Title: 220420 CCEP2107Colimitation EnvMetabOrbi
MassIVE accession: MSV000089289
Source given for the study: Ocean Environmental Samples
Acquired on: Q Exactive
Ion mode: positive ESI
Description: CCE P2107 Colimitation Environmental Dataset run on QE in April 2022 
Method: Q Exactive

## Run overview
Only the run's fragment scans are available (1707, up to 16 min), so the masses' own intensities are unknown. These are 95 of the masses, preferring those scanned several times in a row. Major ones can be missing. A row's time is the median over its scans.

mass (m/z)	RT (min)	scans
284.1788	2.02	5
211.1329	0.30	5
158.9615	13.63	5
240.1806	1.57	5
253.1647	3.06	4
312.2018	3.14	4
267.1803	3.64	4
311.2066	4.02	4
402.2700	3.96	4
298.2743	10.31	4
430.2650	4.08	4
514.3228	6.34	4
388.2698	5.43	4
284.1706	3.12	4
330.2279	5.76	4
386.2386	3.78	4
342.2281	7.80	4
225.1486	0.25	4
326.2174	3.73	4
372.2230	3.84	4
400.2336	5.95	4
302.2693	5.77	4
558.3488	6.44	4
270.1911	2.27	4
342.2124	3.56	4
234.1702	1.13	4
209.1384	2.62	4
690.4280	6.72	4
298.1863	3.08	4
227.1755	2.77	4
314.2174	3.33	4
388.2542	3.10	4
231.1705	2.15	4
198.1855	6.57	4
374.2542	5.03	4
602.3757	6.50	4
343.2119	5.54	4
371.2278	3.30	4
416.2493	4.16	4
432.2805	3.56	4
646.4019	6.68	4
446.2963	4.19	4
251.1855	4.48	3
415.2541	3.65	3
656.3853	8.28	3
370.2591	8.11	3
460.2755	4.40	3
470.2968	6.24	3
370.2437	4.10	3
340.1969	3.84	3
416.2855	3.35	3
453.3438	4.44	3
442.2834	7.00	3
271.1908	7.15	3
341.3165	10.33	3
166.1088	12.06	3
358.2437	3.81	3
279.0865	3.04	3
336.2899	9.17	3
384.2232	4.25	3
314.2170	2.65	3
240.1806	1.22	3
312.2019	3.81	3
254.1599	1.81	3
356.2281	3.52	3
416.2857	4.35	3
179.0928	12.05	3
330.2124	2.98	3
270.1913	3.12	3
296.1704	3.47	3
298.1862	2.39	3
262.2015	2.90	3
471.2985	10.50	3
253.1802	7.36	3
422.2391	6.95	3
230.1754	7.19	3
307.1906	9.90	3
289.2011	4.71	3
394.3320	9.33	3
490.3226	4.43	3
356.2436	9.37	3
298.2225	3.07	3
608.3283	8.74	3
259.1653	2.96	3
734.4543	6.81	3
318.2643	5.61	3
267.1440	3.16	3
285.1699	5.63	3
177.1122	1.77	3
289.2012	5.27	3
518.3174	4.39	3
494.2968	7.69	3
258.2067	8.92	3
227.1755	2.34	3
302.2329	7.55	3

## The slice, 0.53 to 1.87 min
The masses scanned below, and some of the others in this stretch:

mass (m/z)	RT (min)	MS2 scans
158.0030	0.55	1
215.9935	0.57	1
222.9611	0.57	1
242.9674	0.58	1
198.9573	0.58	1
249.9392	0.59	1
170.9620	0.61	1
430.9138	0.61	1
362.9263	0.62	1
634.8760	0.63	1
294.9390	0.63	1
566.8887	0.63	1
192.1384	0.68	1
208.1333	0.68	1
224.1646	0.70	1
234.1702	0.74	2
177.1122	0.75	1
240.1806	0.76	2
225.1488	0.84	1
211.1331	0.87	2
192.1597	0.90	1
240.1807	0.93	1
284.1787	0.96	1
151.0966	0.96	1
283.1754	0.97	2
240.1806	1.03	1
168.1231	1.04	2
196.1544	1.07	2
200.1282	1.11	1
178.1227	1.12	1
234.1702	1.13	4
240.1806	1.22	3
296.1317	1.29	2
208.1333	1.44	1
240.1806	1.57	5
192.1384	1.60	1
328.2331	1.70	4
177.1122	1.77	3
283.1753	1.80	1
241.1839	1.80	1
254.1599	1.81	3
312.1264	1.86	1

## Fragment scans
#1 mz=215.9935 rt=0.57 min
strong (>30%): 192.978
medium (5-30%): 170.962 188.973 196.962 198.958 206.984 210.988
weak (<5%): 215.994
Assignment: Reads as inorganic or metal-containing ion. Estimated probability 0.80.

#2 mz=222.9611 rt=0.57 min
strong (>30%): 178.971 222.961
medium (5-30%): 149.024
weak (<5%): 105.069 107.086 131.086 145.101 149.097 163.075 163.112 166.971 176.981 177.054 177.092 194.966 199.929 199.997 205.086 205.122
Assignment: Precursor loses CO to 194.966, CO2 to 178.971.

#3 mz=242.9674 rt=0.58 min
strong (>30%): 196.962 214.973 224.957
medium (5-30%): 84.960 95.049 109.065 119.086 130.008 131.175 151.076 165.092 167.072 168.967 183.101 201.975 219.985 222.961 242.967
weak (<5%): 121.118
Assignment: Reads as inorganic or metal-containing ion. Estimated probability 0.65.

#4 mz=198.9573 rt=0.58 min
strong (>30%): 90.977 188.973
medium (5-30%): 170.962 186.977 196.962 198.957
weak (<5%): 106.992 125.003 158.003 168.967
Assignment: Reads as inorganic or metal-containing ion. This scan alone may not settle the call. Estimated probability 0.78.

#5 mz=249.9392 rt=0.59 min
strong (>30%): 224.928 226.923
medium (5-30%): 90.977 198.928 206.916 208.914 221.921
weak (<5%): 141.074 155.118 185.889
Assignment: Reads as inorganic or metal-containing ion. Estimated probability 0.80.

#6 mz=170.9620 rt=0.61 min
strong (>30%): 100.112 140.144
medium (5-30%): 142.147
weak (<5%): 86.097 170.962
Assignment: Not annotated.

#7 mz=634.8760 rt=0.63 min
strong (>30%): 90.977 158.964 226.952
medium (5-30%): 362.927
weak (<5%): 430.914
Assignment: Reads as salt cluster ion. Estimated probability 0.80.

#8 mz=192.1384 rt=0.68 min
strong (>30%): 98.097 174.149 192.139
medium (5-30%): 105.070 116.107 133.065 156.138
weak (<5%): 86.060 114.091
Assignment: Ion formula probably C12H18NO+. This scan alone may not settle the call.

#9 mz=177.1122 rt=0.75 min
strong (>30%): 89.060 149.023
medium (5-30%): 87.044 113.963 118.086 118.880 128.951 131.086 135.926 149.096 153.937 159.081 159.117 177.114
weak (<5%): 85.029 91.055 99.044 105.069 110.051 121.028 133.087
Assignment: Ion C8H17O4+, likely [M+H]+ of C8H16O4; structure open. Some main peaks are unassigned, so the spectrum may be mixed.

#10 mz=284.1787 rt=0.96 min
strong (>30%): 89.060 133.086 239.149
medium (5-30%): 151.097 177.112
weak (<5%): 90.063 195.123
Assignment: Ion C12H27O7+, likely [M+H]+ of C12H26O7; structure open. What was isolated is the M+1 isotope of that ion. Estimated probability 0.79.

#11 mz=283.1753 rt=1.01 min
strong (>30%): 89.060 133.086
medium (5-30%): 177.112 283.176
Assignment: C12H26O7, seen as [M+H]+. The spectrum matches Hexaethylene glycol, OCCOCCOCCOCCOCCOCCO (MSI level 2).
Peak assignments:
- 89.060 C4H9O2+ from *CCOCCO
- 177.112 C8H17O4+ from *CCOCCOCCOCCO
- 283.176 precursor

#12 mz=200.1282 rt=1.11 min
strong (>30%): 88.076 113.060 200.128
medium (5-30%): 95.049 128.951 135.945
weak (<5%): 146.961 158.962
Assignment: Ion C10H18NO3+, likely [M+H]+ of C10H17NO3; structure open. Estimated probability 0.86.
Peak assignments:
- 88.076 C4H10NO+
- 95.049 C6H7O+
- 113.060 C6H9O2+ loss of C4H9NO
- 200.128 precursor

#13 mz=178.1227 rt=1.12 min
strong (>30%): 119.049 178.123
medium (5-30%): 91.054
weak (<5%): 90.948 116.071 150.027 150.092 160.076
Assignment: Composition C11H16NO+; not identified further. Estimated probability 1.00.
Peak assignments:
- 91.054 C7H7+ loss of C4H9NO
- 119.049 C8H7O+ loss of C3H9N
- 178.123 precursor
Chance of each structure for C11H16NO [M]+:
- trimethyl(phenacyl)azanium, C[N+](C)(C)CC(=O)c1ccccc1 (0.51)
- other (0.49)

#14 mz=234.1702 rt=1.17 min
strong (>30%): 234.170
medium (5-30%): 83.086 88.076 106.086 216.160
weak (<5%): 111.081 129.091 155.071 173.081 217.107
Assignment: Ion C11H24NO4+, likely [M+H]+ of C11H23NO4; structure open. Estimated probability 0.77.
Peak assignments:
- 83.086 C6H11+
- 88.076 C4H10NO+
- 106.086 C4H12NO2+
- 111.081 C7H11O+
- 129.091 C7H13O2+
- 216.160 C11H22NO3+ loss of H2O
- 234.170 precursor

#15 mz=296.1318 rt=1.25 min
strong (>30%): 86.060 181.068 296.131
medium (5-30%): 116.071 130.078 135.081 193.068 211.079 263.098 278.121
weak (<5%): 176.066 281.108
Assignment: Ion C15H22NO3S+, likely [M+H]+ of C15H21NO3S; structure open. Estimated probability 0.83.
Peak assignments:
- 86.060 C4H8NO+
- 116.071 C5H10NO2+
- 135.081 C9H11O+
- 181.068 C10H13OS+
- 193.068 C11H13OS+
- 211.079 C11H15O2S+ loss of C4H7NO
- 263.098 C14H17NO2S+•
- 278.121 C15H20NO2S+ loss of H2O
- 296.131 precursor

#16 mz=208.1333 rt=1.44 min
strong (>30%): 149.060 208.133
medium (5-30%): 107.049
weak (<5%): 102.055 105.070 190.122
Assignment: Composition C12H18NO2+; not identified further. Estimated probability 1.00.
Peak assignments:
- 102.055 C4H8NO2+
- 107.049 C7H7O+
- 149.060 C9H9O2+ loss of C3H9N
- 208.133 precursor

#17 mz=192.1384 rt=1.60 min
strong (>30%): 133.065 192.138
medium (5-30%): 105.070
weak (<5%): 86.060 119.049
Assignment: Composition C12H18NO+; not identified further. Estimated probability 1.00.
Peak assignments:
- 86.060 C4H8NO+
- 105.070 C8H9+ loss of C4H9NO
- 133.065 C9H9O+ loss of C3H9N
- 192.138 precursor
Chance of each structure for C12H18NO [M]+:
- trimethyl-[2-(4-methylphenyl)-2-oxoethyl]azanium, Cc1ccc(C(=O)C[N+](C)(C)C)cc1 (0.39)
- other (0.61)

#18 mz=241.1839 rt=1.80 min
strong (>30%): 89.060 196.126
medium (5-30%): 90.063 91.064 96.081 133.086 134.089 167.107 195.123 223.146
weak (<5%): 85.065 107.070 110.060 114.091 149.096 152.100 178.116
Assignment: Composition C10H26NO5+; not identified further. What was isolated is the M+1 isotope of that ion.

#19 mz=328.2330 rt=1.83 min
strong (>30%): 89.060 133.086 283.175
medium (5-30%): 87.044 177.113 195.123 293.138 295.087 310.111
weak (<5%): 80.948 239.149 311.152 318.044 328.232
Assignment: Tentatively CCOCCOCCOCCOCCOCCOCCO (C14H30O7, [M+NH4]+). Estimated probability 0.62.
Peak assignments:
- 87.044 C4H7O2+
- 89.060 C4H9O2+
- 177.113 C8H17O4+
- 195.123 C8H19O5+
- 283.175 C12H27O7+ loss of C2H7N
- 328.232 precursor
Chance of each structure for C14H30O7 [M+NH4]+:
- CCOCCOCCOCCOCCOCCOCCO (0.62)
- other (0.38)

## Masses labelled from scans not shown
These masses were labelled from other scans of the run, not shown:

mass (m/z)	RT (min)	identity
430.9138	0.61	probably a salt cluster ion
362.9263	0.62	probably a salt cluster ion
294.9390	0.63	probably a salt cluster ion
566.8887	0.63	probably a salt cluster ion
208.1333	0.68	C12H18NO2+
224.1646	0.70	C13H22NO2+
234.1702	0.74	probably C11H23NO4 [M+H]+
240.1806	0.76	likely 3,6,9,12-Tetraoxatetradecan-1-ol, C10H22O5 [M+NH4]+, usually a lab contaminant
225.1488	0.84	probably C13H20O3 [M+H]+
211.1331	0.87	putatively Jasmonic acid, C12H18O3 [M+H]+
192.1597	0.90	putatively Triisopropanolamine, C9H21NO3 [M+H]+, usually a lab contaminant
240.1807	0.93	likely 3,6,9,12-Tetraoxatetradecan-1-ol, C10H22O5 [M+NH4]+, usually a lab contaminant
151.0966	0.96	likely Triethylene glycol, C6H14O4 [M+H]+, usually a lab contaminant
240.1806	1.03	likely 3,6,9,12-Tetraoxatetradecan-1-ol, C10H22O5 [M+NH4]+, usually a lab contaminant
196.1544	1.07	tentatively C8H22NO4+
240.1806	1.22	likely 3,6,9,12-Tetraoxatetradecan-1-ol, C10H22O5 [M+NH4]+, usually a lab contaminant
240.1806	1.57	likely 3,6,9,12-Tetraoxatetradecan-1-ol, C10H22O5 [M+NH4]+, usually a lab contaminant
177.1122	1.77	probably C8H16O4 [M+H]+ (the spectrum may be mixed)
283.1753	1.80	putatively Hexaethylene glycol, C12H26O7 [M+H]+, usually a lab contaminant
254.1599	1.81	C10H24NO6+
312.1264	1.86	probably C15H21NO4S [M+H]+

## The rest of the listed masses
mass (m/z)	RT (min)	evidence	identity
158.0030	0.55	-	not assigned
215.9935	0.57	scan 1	probably an inorganic or metal-containing ion
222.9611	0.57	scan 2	not assigned
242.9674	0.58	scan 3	probably an inorganic or metal-containing ion
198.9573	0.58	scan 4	probably an inorganic or metal-containing ion
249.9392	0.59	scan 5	probably an inorganic or metal-containing ion
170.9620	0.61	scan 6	not assigned
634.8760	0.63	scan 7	probably a salt cluster ion
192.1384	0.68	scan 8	tentatively C12H18NO+
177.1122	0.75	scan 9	probably C8H16O4 [M+H]+ (the spectrum may be mixed)
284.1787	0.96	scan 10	perhaps an isotope peak of C12H27O7+
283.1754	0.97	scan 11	putatively Hexaethylene glycol, C12H26O7 [M+H]+, usually a lab contaminant
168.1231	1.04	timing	probably [M+NH4]+ of the molecule that gives 151.0966 (likely Triethylene glycol), usually a lab contaminant
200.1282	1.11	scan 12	probably C10H17NO3 [M+H]+
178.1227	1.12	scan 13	C11H16NO+
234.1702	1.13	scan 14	probably C11H23NO4 [M+H]+
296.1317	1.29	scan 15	probably C15H21NO3S [M+H]+
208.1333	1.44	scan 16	C12H18NO2+
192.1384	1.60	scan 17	C12H18NO+
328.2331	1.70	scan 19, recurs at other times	tentatively CCOCCOCCOCCOCCOCCOCCO, C14H30O7 [M+NH4]+, usually a lab contaminant (perhaps background, or a peak's tail)
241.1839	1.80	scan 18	perhaps an isotope peak of C10H26NO5+

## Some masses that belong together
- At 0.96 min, 2 masses probably come from one molecule, likely Triethylene glycol (C6H14O4), usually a lab contaminant: 151.0966 [M+H]+ and 168.1231 [M+NH4]+.